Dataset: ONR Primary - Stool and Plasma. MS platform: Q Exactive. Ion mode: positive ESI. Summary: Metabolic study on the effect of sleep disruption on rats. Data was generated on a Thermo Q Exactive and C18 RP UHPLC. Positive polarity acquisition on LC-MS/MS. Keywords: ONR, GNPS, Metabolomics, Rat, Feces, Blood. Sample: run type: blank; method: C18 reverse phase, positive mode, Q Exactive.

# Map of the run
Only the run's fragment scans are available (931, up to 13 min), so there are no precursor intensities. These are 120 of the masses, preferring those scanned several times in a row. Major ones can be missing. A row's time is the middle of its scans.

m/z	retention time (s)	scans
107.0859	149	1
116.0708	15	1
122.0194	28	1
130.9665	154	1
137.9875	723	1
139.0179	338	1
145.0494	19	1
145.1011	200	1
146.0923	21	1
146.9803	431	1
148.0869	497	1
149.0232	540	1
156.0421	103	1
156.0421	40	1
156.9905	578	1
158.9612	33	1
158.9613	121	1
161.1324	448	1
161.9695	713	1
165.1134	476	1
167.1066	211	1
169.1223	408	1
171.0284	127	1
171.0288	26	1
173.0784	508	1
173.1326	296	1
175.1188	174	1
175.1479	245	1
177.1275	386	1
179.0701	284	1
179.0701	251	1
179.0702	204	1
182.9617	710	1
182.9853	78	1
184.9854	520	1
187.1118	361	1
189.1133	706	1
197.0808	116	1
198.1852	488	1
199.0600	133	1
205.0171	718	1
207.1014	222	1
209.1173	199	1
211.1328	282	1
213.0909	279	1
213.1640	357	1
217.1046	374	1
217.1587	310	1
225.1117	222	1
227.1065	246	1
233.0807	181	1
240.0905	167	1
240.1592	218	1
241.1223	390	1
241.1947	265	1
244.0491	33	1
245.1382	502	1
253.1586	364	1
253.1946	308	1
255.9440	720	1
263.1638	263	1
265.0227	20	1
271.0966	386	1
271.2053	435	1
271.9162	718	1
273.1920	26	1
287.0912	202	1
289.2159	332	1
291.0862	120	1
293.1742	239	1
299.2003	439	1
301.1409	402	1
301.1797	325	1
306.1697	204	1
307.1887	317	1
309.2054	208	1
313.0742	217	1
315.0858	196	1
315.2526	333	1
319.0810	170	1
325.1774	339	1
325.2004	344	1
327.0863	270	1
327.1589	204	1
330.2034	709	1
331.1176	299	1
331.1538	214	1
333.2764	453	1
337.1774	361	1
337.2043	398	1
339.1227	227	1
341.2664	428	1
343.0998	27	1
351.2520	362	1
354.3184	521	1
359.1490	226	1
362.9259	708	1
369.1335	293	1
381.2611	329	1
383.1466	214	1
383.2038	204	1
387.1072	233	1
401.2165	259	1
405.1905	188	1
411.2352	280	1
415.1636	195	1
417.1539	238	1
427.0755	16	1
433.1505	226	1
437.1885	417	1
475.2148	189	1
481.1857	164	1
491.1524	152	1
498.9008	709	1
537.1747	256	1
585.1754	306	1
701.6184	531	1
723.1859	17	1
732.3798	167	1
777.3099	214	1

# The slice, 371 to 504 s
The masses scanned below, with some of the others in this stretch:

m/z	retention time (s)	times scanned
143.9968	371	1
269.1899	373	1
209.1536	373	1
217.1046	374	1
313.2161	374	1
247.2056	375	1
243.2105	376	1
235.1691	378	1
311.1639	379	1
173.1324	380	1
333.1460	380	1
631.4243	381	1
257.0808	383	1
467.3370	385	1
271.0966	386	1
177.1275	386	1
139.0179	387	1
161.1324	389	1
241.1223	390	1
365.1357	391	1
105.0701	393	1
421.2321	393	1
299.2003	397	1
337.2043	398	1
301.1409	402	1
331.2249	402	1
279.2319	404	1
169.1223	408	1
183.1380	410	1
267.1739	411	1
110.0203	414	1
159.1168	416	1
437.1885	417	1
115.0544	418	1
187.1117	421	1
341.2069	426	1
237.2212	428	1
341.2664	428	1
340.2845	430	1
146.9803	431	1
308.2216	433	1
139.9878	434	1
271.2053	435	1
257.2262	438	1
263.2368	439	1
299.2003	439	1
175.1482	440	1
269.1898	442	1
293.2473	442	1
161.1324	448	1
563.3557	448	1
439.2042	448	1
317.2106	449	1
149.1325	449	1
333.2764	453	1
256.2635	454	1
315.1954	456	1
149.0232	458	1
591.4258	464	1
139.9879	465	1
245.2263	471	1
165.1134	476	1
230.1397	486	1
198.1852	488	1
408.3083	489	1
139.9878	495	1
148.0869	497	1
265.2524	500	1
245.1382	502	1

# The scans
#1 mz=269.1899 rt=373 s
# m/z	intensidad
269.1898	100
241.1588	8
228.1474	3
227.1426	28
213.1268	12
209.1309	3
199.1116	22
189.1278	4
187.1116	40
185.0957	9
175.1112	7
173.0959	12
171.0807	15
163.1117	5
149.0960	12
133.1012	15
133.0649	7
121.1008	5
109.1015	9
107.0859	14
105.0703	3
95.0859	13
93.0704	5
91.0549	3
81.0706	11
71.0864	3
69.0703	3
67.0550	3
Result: Composition C19H25O+; not identified further. Estimated probability 0.99.
Fragment ions:
- m/z 269.1898 precursor
- m/z 241.1588 C17H21O+
- m/z 227.1426 C16H19O+
- m/z 213.1268 C15H17O+
- m/z 199.1116 C14H15O+
- m/z 189.1278 C13H17O+
- m/z 187.1116 C13H15O+
- m/z 185.0957 C13H13O+
- m/z 175.1112 C12H15O+
- m/z 173.0959 C12H13O+
- m/z 171.0807 C12H11O+
- m/z 163.1117 C11H15O+
- m/z 149.0960 C10H13O+
- m/z 133.1012 C10H13+
- m/z 133.0649 C9H9O+
- m/z 121.1008 C9H13+
- m/z 109.1015 C8H13+
- m/z 107.0859 C8H11+
- m/z 105.0703 C8H9+
- m/z 95.0859 C7H11+
- m/z 93.0704 C7H9+
- m/z 91.0549 C7H7+
- m/z 81.0706 C6H9+
- m/z 71.0864 C5H11+
- m/z 69.0703 C5H9+
- m/z 67.0550 C5H7+

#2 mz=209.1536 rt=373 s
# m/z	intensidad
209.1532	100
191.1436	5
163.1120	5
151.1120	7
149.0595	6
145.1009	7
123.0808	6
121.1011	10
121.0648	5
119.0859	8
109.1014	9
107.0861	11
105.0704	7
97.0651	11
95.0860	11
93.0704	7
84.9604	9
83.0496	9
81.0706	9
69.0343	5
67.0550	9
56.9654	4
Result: Composition C13H21O2+; not identified further. Estimated probability 0.99.
Fragment ions:
- m/z 209.1532 precursor
- m/z 191.1436 C13H19O+
- m/z 163.1120 C11H15O+
- m/z 151.1120 C10H15O+
- m/z 145.1009 C11H13+
- m/z 123.0808 C8H11O+
- m/z 121.1011 C9H13+
- m/z 121.0648 C8H9O+
- m/z 119.0859 C9H11+
- m/z 109.1014 C8H13+
- m/z 107.0861 C8H11+
- m/z 105.0704 C8H9+
- m/z 97.0651 C6H9O+
- m/z 95.0860 C7H11+
- m/z 93.0704 C7H9+
- m/z 83.0496 C5H7O+
- m/z 81.0706 C6H9+
- m/z 69.0343 C4H5O+
- m/z 67.0550 C5H7+

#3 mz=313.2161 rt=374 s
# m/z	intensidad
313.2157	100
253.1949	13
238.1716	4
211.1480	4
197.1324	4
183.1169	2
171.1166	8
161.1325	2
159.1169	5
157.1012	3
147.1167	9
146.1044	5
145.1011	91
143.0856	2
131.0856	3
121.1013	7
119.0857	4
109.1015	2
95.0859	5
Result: Composition C21H29O2+; not identified further. Estimated probability 0.99.
Fragment ions:
- m/z 313.2157 precursor
- m/z 253.1949 C19H25+
- m/z 211.1480 C16H19+
- m/z 171.1166 C13H15+
- m/z 159.1169 C12H15+
- m/z 147.1167 C11H15+
- m/z 145.1011 C11H13+
- m/z 121.1013 C9H13+
- m/z 119.0857 C9H11+
- m/z 95.0859 C7H11+

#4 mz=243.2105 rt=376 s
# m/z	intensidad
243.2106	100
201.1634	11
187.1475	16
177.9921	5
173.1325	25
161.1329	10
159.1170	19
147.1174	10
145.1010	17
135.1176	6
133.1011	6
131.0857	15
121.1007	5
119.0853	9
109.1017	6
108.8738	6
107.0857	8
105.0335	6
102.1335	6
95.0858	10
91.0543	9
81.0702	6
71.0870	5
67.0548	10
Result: Composition C18H27+; not identified further. Estimated probability 1.00.
Fragment ions:
- m/z 243.2106 precursor
- m/z 201.1634 C15H21+
- m/z 187.1475 C14H19+
- m/z 173.1325 C13H17+
- m/z 161.1329 C12H17+
- m/z 159.1170 C12H15+
- m/z 147.1174 C11H15+
- m/z 145.1010 C11H13+
- m/z 135.1176 C10H15+
- m/z 133.1011 C10H13+
- m/z 131.0857 C10H11+
- m/z 121.1007 C9H13+
- m/z 119.0853 C9H11+
- m/z 109.1017 C8H13+
- m/z 107.0857 C8H11+
- m/z 95.0858 C7H11+
- m/z 91.0543 C7H7+
- m/z 81.0702 C6H9+
- m/z 67.0548 C5H7+
Structure candidates for C18H28O [M+H-H2O]+, most likely first:
- CCC=CCC=CCC=CC=CC(O)CC=CCC (in silico): 0.04
- CCC=CCC=CC=CC(O)CC=CCC=CCC (in silico): 0.03
- CCC=CCC=CCC=CCC=CC=CC(O)CC (in silico): 0.03
- none of these: 0.90

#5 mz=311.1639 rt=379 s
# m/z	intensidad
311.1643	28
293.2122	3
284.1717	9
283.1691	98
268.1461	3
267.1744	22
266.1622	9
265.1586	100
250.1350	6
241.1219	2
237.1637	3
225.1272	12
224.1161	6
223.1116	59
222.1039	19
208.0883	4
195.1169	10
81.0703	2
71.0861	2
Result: Composition C20H23O3+; not identified further. Estimated probability 0.97.
Fragment ions:
- m/z 311.1643 precursor
- m/z 283.1691 C19H23O2+
- m/z 267.1744 C19H23O+
- m/z 265.1586 C19H21O+
- m/z 225.1272 C16H17O+
- m/z 223.1116 C16H15O+
- m/z 222.1039 C16H14O+•
- m/z 195.1169 C15H15+

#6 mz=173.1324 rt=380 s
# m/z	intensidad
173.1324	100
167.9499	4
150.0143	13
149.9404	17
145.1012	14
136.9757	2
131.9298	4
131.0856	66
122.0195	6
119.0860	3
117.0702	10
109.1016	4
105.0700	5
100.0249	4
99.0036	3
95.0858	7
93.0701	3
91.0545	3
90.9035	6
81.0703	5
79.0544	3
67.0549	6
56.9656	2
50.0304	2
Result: Composition C13H17+; not identified further. Estimated probability 0.99.
Fragment ions:
- m/z 173.1324 precursor
- m/z 145.1012 C11H13+
- m/z 131.0856 C10H11+
- m/z 119.0860 C9H11+
- m/z 117.0702 C9H9+
- m/z 109.1016 C8H13+
- m/z 105.0700 C8H9+
- m/z 95.0858 C7H11+
- m/z 93.0701 C7H9+
- m/z 91.0545 C7H7+
- m/z 81.0703 C6H9+
- m/z 67.0549 C5H7+

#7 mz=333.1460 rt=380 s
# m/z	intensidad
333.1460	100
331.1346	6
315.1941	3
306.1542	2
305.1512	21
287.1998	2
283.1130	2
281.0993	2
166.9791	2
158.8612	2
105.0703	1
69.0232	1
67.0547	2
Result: Composition C20H22NaO3+; not identified further. This ion alone may not settle the call. Estimated probability 0.95.
Fragment ions:
- m/z 333.1460 precursor
- m/z 305.1512 C19H22NaO2+
- m/z 105.0703 C8H9+
- m/z 67.0547 C5H7+

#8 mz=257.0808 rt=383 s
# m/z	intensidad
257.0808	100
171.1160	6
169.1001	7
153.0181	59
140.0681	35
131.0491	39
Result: Ion C15H13O4+, likely [M+H]+ of C15H12O4; structure open. Estimated probability 0.99.
Fragment ions:
- m/z 257.0808 precursor
- m/z 153.0181 C7H5O4+
- m/z 131.0491 C9H7O+
Structure candidates for C15H12O4 [M+H]+, most likely first:
- O=C1CC(=C2C=CCC=C2)Oc2cc(O)cc(O)c21 (in silico): 0.10
- Pinocembrin chalcone, O=C(C=Cc1ccccc1)c1c(O)cc(O)cc1O: 0.07
- none of these: 0.83

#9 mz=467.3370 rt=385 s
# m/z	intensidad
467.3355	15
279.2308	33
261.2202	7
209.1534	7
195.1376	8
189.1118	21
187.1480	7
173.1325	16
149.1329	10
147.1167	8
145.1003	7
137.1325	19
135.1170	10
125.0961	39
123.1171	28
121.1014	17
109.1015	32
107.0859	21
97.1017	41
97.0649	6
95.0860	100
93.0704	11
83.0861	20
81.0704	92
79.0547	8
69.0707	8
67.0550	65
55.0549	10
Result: Composition C27H47O6+; not identified further. Estimated probability 0.97. Class: Fatty Acyls.
Fragment ions:
- m/z 467.3355 precursor
- m/z 209.1534 C13H21O2+
- m/z 195.1376 C12H19O2+
- m/z 189.1118 C9H17O4+
- m/z 187.1480 C14H19+
- m/z 173.1325 C13H17+
- m/z 149.1329 C11H17+
- m/z 147.1167 C11H15+
- m/z 137.1325 C10H17+
- m/z 135.1170 C10H15+
- m/z 125.0961 C8H13O+
- m/z 123.1171 C9H15+
- m/z 121.1014 C9H13+
- m/z 109.1015 C8H13+
- m/z 107.0859 C8H11+
- m/z 97.1017 C7H13+
- m/z 97.0649 C6H9O+
- m/z 95.0860 C7H11+
- m/z 93.0704 C7H9+
- m/z 83.0861 C6H11+
- m/z 81.0704 C6H9+
- m/z 79.0547 C6H7+
- m/z 69.0707 C5H9+
- m/z 67.0550 C5H7+
- m/z 55.0549 C4H7+

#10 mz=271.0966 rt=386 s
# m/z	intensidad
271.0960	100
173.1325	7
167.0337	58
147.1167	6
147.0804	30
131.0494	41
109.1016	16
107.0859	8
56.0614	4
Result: [M+H]+ of C16H14O4; best candidate, uncertain: 5-hydroxy-7-methoxy-2-phenyl-2,3-dihydrochromen-4-one, COc1cc(O)c2c(c1)OC(c1ccccc1)CC2=O. Estimated probability 0.64. Class: Flavonoids.
Fragment ions:
- m/z 271.0960 precursor
- m/z 167.0337 C8H7O4+
- m/z 147.0804 C10H11O+
- m/z 131.0494 C9H7O+
- m/z 107.0859 C8H11+
Structure candidates for C16H14O4 [M+H]+, most likely first:
- 5-hydroxy-7-methoxy-2-phenyl-2,3-dihydrochromen-4-one, COc1cc(O)c2c(c1)OC(c1ccccc1)CC2=O: 0.64
- Alpinetin, COc1cc(O)cc2c1C(=O)CC(c1ccccc1)O2: 0.05
- none of these: 0.31

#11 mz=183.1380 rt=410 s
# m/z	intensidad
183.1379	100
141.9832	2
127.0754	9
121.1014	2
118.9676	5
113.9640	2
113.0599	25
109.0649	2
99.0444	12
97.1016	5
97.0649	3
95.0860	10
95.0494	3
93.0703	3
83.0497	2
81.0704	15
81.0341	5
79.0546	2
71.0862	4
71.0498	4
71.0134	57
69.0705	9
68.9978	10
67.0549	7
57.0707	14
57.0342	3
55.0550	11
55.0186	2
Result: Ion C11H19O2+, likely [M+H]+ of C11H18O2; structure open. Estimated probability 0.96.
Fragment ions:
- m/z 183.1379 precursor
- m/z 127.0754 C7H11O2+
- m/z 113.0599 C6H9O2+
- m/z 99.0444 C5H7O2+
- m/z 97.1016 C7H13+
- m/z 97.0649 C6H9O+
- m/z 95.0860 C7H11+
- m/z 95.0494 C6H7O+
- m/z 93.0703 C7H9+
- m/z 83.0497 C5H7O+
- m/z 81.0704 C6H9+
- m/z 81.0341 C5H5O+
- m/z 71.0862 C5H11+
- m/z 71.0498 C4H7O+
- m/z 71.0134 C3H3O2+
- m/z 69.0705 C5H9+
- m/z 68.9978 C3HO2+
- m/z 67.0549 C5H7+
- m/z 57.0707 C4H9+
- m/z 57.0342 C3H5O+
- m/z 55.0550 C4H7+
Structure candidates for C11H18O2 [M+H]+, most likely first:
- 2-hexyl-2,3-dihydropyran-4-one, CCCCCCC1CC(=O)C=CO1: 0.18
- 4-hexyl-3-hydroxycyclopent-2-en-1-one, CCCCCCC1CC(=O)C=C1O: 0.04
- 3-methyl-2-pentyl-2,3-dihydropyran-4-one, CCCCCC1OC=CC(=O)C1C: 0.04
- 2-methyl-2-pentyl-3H-pyran-4-one, CCCCCC1(C)CC(=O)C=CO1: 0.04
- none of these: 0.70

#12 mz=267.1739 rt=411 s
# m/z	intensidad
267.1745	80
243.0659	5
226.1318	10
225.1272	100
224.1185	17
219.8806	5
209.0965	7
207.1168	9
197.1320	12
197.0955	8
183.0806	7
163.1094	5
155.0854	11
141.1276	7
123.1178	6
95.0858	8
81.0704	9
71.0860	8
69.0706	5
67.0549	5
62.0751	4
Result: Composition C19H23O+; not identified further. Estimated probability 1.00.
Fragment ions:
- m/z 267.1745 precursor
- m/z 225.1272 C16H17O+
- m/z 209.0965 C15H13O+
- m/z 207.1168 C16H15+
- m/z 197.1320 C15H17+
- m/z 197.0955 C14H13O+
- m/z 183.0806 C13H11O+
- m/z 155.0854 C12H11+
- m/z 141.1276 C9H17O+
- m/z 123.1178 C9H15+
- m/z 95.0858 C7H11+
- m/z 81.0704 C6H9+
- m/z 71.0860 C5H11+
- m/z 69.0706 C5H9+
- m/z 67.0549 C5H7+

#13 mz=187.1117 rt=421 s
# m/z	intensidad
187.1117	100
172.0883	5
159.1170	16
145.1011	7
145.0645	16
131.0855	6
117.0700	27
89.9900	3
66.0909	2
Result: Composition C13H15O+; not identified further. Estimated probability 1.00.
Fragment ions:
- m/z 187.1117 precursor
- m/z 172.0883 C12H12O+•
- m/z 159.1170 C12H15+
- m/z 145.1011 C11H13+
- m/z 145.0645 C10H9O+
- m/z 131.0855 C10H11+
- m/z 117.0700 C9H9+

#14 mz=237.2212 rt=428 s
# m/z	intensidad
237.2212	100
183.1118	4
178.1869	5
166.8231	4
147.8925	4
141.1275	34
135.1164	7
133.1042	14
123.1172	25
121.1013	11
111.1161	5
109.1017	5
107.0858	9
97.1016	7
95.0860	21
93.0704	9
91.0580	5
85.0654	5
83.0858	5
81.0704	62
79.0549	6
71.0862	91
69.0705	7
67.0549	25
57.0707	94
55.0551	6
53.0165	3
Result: Composition C16H29O+; not identified further. Estimated probability 1.00.
Fragment ions:
- m/z 237.2212 precursor
- m/z 141.1275 C9H17O+
- m/z 135.1164 C10H15+
- m/z 123.1172 C9H15+
- m/z 121.1013 C9H13+
- m/z 111.1161 C8H15+
- m/z 109.1017 C8H13+
- m/z 107.0858 C8H11+
- m/z 97.1016 C7H13+
- m/z 95.0860 C7H11+
- m/z 93.0704 C7H9+
- m/z 85.0654 C5H9O+
- m/z 83.0858 C6H11+
- m/z 81.0704 C6H9+
- m/z 79.0549 C6H7+
- m/z 71.0862 C5H11+
- m/z 69.0705 C5H9+
- m/z 67.0549 C5H7+
- m/z 57.0707 C4H9+
- m/z 55.0551 C4H7+

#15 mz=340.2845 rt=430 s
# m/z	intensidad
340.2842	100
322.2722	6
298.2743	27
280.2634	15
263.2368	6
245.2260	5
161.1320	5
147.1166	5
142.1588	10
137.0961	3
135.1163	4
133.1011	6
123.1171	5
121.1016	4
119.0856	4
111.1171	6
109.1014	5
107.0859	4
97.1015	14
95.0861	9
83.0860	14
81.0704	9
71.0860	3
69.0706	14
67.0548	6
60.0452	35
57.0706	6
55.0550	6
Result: Composition C20H38NO3+; not identified further. Estimated probability 1.00.
Fragment ions:
- m/z 340.2842 precursor
- m/z 298.2743 C18H36NO2+
- m/z 280.2634 C18H34NO+
- m/z 263.2368 C18H31O+
- m/z 245.2260 C18H29+
- m/z 161.1320 C12H17+
- m/z 147.1166 C11H15+
- m/z 142.1588 C9H20N+
- m/z 137.0961 C9H13O+
- m/z 135.1163 C10H15+
- m/z 133.1011 C10H13+
- m/z 123.1171 C9H15+
- m/z 121.1016 C9H13+
- m/z 119.0856 C9H11+
- m/z 111.1171 C8H15+
- m/z 109.1014 C8H13+
- m/z 107.0859 C8H11+
- m/z 97.1015 C7H13+
- m/z 95.0861 C7H11+
- m/z 83.0860 C6H11+
- m/z 81.0704 C6H9+
- m/z 71.0860 C5H11+
- m/z 69.0706 C5H9+
- m/z 67.0548 C5H7+
- m/z 60.0452 C2H6NO+
- m/z 57.0706 C4H9+
- m/z 55.0550 C4H7+

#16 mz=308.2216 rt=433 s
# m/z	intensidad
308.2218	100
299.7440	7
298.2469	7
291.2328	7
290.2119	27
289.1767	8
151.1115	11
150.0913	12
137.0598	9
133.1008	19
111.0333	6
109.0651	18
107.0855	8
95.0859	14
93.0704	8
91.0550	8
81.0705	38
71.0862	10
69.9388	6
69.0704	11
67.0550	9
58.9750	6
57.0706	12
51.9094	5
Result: Composition C18H30NO3+; not identified further. Estimated probability 0.99.
Fragment ions:
- m/z 308.2218 precursor
- m/z 290.2119 C18H28NO2+
- m/z 151.1115 C10H15O+
- m/z 150.0913 C9H12NO+
- m/z 137.0598 C8H9O2+
- m/z 133.1008 C10H13+
- m/z 109.0651 C7H9O+
- m/z 107.0855 C8H11+
- m/z 95.0859 C7H11+
- m/z 93.0704 C7H9+
- m/z 91.0550 C7H7+
- m/z 81.0705 C6H9+
- m/z 71.0862 C5H11+
- m/z 69.0704 C5H9+
- m/z 67.0550 C5H7+
- m/z 57.0706 C4H9+

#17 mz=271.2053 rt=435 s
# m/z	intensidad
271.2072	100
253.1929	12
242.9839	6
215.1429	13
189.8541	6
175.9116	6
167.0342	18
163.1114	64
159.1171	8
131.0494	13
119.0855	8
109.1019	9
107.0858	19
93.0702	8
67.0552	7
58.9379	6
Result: Composition C19H27O+; not identified further. Estimated probability 0.94.
Fragment ions:
- m/z 271.2072 precursor
- m/z 215.1429 C15H19O+
- m/z 163.1114 C11H15O+
- m/z 159.1171 C12H15+
- m/z 131.0494 C9H7O+
- m/z 119.0855 C9H11+
- m/z 109.1019 C8H13+
- m/z 107.0858 C8H11+
- m/z 93.0702 C7H9+
- m/z 67.0552 C5H7+
Structure candidates, most likely first:
- Trestolone, CC1CC2=CC(=O)CCC2C2CCC3(C)C(O)CCC3C12 as [M+H-H2O]+: 0.05
- erythroxyl-4(17),15(16)-dien-3-one, C=CC1(C)C=C2CCC3(C)C(=C)C(=O)CCC3C2CC1 as [M+H]+: 0.04
- CC1=C2CC3CCC(C4CC=CC4)C2(CC1=O)C3(C)C as [M+H]+ (in silico): 0.03
- none of these: 0.88

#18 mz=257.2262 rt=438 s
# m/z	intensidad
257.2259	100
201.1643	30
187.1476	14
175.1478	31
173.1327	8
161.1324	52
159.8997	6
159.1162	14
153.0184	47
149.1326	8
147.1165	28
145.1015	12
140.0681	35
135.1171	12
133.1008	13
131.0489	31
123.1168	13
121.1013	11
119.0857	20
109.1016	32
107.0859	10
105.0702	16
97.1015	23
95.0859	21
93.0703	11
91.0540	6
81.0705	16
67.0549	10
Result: Composition C19H29+; not identified further. Estimated probability 1.00.
Fragment ions:
- m/z 257.2259 precursor
- m/z 201.1643 C15H21+
- m/z 187.1476 C14H19+
- m/z 175.1478 C13H19+
- m/z 173.1327 C13H17+
- m/z 161.1324 C12H17+
- m/z 159.1162 C12H15+
- m/z 149.1326 C11H17+
- m/z 147.1165 C11H15+
- m/z 145.1015 C11H13+
- m/z 135.1171 C10H15+
- m/z 133.1008 C10H13+
- m/z 123.1168 C9H15+
- m/z 121.1013 C9H13+
- m/z 119.0857 C9H11+
- m/z 109.1016 C8H13+
- m/z 107.0859 C8H11+
- m/z 105.0702 C8H9+
- m/z 97.1015 C7H13+
- m/z 95.0859 C7H11+
- m/z 93.0703 C7H9+
- m/z 91.0540 C7H7+
- m/z 81.0705 C6H9+
- m/z 67.0549 C5H7+

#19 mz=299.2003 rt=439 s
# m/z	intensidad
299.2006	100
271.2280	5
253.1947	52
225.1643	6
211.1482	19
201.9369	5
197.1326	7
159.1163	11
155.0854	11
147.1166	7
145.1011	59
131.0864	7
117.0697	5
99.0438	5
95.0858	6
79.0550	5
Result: Composition C20H27O2+; not identified further. Estimated probability 1.00.
Fragment ions:
- m/z 299.2006 precursor
- m/z 253.1947 C19H25+
- m/z 225.1643 C17H21+
- m/z 211.1482 C16H19+
- m/z 197.1326 C15H17+
- m/z 159.1163 C12H15+
- m/z 155.0854 C12H11+
- m/z 147.1166 C11H15+
- m/z 145.1011 C11H13+
- m/z 131.0864 C10H11+
- m/z 117.0697 C9H9+
- m/z 99.0438 C5H7O2+
- m/z 95.0858 C7H11+
- m/z 79.0550 C6H7+

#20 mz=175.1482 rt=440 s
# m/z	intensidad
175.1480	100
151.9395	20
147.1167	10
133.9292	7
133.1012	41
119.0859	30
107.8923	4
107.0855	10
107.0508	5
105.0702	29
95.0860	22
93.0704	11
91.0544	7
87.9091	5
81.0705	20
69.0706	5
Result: Composition C13H19+; not identified further. Estimated probability 1.00.
Fragment ions:
- m/z 175.1480 precursor
- m/z 147.1167 C11H15+
- m/z 133.1012 C10H13+
- m/z 119.0859 C9H11+
- m/z 107.0855 C8H11+
- m/z 105.0702 C8H9+
- m/z 95.0860 C7H11+
- m/z 93.0704 C7H9+
- m/z 91.0544 C7H7+
- m/z 81.0705 C6H9+
- m/z 69.0706 C5H9+

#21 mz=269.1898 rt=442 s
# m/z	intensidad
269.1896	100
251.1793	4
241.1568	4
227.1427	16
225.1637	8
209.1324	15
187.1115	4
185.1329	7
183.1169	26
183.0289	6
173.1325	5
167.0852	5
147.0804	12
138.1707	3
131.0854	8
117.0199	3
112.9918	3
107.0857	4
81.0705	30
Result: Composition C19H25O+; not identified further. Estimated probability 1.00.
Fragment ions:
- m/z 269.1896 precursor
- m/z 251.1793 C19H23+
- m/z 227.1427 C16H19O+
- m/z 225.1637 C17H21+
- m/z 209.1324 C16H17+
- m/z 187.1115 C13H15O+
- m/z 185.1329 C14H17+
- m/z 183.1169 C14H15+
- m/z 173.1325 C13H17+
- m/z 167.0852 C13H11+
- m/z 147.0804 C10H11O+
- m/z 131.0854 C10H11+
- m/z 107.0857 C8H11+
- m/z 81.0705 C6H9+

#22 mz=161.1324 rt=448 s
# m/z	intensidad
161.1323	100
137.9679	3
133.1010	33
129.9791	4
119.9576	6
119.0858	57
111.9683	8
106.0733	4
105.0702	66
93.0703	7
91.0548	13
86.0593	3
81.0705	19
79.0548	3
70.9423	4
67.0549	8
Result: Composition C12H17+; not identified further. Estimated probability 0.99.
Fragment ions:
- m/z 161.1323 precursor
- m/z 133.1010 C10H13+
- m/z 119.0858 C9H11+
- m/z 105.0702 C8H9+
- m/z 93.0703 C7H9+
- m/z 91.0548 C7H7+
- m/z 81.0705 C6H9+
- m/z 79.0548 C6H7+
- m/z 67.0549 C5H7+

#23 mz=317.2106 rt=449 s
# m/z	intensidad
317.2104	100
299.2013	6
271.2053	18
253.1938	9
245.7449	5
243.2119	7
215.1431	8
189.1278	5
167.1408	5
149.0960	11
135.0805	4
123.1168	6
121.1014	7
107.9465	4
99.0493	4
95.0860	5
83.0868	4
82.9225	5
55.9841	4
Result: Composition C20H29O3+; not identified further. Estimated probability 0.99.
Fragment ions:
- m/z 317.2104 precursor
- m/z 299.2013 C20H27O2+
- m/z 271.2053 C19H27O+
- m/z 243.2119 C18H27+
- m/z 215.1431 C15H19O+
- m/z 189.1278 C13H17O+
- m/z 149.0960 C10H13O+
- m/z 135.0805 C9H11O+
- m/z 123.1168 C9H15+
- m/z 121.1014 C9H13+
- m/z 95.0860 C7H11+

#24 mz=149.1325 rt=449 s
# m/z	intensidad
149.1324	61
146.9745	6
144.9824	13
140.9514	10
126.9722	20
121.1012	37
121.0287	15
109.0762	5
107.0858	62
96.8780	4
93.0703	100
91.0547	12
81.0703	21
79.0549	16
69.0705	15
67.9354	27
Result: Composition C11H17+; not identified further. Estimated probability 1.00.
Fragment ions:
- m/z 149.1324 precursor
- m/z 121.1012 C9H13+
- m/z 107.0858 C8H11+
- m/z 93.0703 C7H9+
- m/z 91.0547 C7H7+
- m/z 81.0703 C6H9+
- m/z 79.0549 C6H7+
- m/z 69.0705 C5H9+

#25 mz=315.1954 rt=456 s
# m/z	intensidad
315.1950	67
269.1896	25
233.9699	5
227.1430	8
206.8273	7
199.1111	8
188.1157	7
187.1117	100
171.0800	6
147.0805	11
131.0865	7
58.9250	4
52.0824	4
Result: [M+H]+, C20H26O3, C1CCC2(C)c3ccc(C(C)C)cc3C(=O)CC2C1(C)C(=O)O, 1,4a-dimethyl-9-oxo-7-propan-2-yl-3,4,10,10a-tetrahydro-2H-phenanthrene-1-carboxylic acid [level 2]. Compound class: Lipids and lipid-like molecules / Prenol lipids.
Fragment ions:
- m/z 315.1950 precursor
- m/z 269.1896 C19H25O+
- m/z 227.1430 C16H19O+
- m/z 199.1111 C14H15O+
- m/z 187.1117 C13H15O+
- m/z 171.0800 C12H11O+
- m/z 147.0805 C10H11O+
- m/z 131.0865 C10H11+

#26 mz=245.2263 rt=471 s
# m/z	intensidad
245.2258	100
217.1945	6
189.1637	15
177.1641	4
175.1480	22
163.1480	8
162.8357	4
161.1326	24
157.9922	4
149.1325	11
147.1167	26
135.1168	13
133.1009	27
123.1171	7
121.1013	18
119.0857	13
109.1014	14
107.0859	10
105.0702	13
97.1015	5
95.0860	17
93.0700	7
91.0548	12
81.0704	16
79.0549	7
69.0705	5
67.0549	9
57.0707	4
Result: Composition C18H29+; not identified further. Estimated probability 1.00.
Fragment ions:
- m/z 245.2258 precursor
- m/z 217.1945 C16H25+
- m/z 189.1637 C14H21+
- m/z 177.1641 C13H21+
- m/z 175.1480 C13H19+
- m/z 163.1480 C12H19+
- m/z 161.1326 C12H17+
- m/z 149.1325 C11H17+
- m/z 147.1167 C11H15+
- m/z 135.1168 C10H15+
- m/z 133.1009 C10H13+
- m/z 123.1171 C9H15+
- m/z 121.1013 C9H13+
- m/z 119.0857 C9H11+
- m/z 109.1014 C8H13+
- m/z 107.0859 C8H11+
- m/z 105.0702 C8H9+
- m/z 97.1015 C7H13+
- m/z 95.0860 C7H11+
- m/z 93.0700 C7H9+
- m/z 91.0548 C7H7+
- m/z 81.0704 C6H9+
- m/z 79.0549 C6H7+
- m/z 69.0705 C5H9+
- m/z 67.0549 C5H7+
- m/z 57.0707 C4H9+

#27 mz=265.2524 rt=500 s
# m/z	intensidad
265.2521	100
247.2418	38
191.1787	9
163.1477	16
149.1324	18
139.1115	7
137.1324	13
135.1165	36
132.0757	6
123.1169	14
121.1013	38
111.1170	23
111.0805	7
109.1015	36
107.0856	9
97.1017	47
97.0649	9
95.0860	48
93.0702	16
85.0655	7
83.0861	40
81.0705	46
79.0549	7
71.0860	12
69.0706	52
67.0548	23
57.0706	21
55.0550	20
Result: Ion C18H33O+, likely [M+H-H2O]+ of C18H34O2; structure open. Estimated probability 0.93. Class: Fatty Acyls.
Fragment ions:
- m/z 265.2521 precursor
- m/z 247.2418 C18H31+
- m/z 191.1787 C14H23+
- m/z 163.1477 C12H19+
- m/z 149.1324 C11H17+
- m/z 139.1115 C9H15O+
- m/z 137.1324 C10H17+
- m/z 135.1165 C10H15+
- m/z 123.1169 C9H15+
- m/z 121.1013 C9H13+
- m/z 111.1170 C8H15+
- m/z 111.0805 C7H11O+
- m/z 109.1015 C8H13+
- m/z 107.0856 C8H11+
- m/z 97.1017 C7H13+
- m/z 97.0649 C6H9O+
- m/z 95.0860 C7H11+
- m/z 93.0702 C7H9+
- m/z 85.0655 C5H9O+
- m/z 83.0861 C6H11+
- m/z 81.0705 C6H9+
- m/z 79.0549 C6H7+
- m/z 71.0860 C5H11+
- m/z 69.0706 C5H9+
- m/z 67.0548 C5H7+
- m/z 57.0706 C4H9+
- m/z 55.0550 C4H7+

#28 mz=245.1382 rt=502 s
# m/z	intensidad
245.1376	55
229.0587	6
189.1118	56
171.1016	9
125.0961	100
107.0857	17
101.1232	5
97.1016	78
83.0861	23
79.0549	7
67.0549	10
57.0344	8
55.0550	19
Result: Composition C12H21O5+; not identified further. Estimated probability 1.00.
Fragment ions:
- m/z 245.1376 precursor
- m/z 189.1118 C9H17O4+
- m/z 171.1016 C9H15O3+
- m/z 125.0961 C8H13O+
- m/z 107.0857 C8H11+
- m/z 97.1016 C7H13+
- m/z 83.0861 C6H11+
- m/z 79.0549 C6H7+
- m/z 67.0549 C5H7+
- m/z 57.0344 C3H5O+
- m/z 55.0550 C4H7+

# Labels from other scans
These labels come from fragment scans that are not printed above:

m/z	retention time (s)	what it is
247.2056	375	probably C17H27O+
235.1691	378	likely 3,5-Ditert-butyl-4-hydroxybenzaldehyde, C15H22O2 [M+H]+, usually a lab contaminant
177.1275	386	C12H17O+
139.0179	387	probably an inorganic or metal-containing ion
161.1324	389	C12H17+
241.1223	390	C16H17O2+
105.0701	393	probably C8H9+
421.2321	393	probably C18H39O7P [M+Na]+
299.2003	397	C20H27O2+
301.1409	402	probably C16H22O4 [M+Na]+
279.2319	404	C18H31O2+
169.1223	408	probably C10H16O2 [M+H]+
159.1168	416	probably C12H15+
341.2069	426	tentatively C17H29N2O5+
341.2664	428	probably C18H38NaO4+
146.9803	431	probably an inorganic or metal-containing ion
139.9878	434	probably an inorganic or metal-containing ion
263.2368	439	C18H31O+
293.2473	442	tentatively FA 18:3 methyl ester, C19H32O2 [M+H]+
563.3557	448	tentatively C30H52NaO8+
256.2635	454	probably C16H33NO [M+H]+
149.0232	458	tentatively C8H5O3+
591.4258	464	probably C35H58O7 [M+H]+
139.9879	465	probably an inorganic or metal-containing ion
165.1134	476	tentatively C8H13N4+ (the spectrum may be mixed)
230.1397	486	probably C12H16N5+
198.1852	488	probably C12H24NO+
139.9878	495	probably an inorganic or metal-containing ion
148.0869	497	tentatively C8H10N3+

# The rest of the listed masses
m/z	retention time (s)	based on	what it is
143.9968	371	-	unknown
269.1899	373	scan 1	C19H25O+
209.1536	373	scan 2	C13H21O2+
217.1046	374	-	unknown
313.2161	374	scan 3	C21H29O2+
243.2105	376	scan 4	C18H27+
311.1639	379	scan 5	C20H23O3+
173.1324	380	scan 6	C13H17+
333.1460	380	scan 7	probably C20H22NaO3+
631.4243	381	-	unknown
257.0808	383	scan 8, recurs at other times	probably C15H12O4 [M+H]+ (perhaps background, or a peak's tail)
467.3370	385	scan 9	C27H47O6+
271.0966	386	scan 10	tentatively 5-hydroxy-7-methoxy-2-phenyl-2,3-dihydrochromen-4-one, C16H14O4 [M+H]+
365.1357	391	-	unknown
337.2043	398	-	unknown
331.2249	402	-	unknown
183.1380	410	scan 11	probably C11H18O2 [M+H]+
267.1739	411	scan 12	C19H23O+
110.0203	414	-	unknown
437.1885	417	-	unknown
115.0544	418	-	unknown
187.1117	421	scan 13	C13H15O+
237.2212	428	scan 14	C16H29O+
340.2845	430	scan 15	C20H38NO3+
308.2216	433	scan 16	C18H30NO3+
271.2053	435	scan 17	C19H27O+
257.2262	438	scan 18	C19H29+
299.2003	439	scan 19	C20H27O2+
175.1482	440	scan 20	C13H19+
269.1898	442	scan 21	C19H25O+
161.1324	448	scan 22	C12H17+
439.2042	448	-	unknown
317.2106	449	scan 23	C20H29O3+
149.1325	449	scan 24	C11H17+
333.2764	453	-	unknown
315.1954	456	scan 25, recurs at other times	putatively 1,4a-dimethyl-9-oxo-7-propan-2-yl-3,4,10,10a-tetrahydro-2H-phenanthrene-1-carboxylic acid, C20H26O3 [M+H]+ (perhaps background, or a peak's tail)
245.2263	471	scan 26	C18H29+
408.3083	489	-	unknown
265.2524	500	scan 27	probably C18H34O2 [M+H-H2O]+
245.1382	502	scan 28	C12H21O5+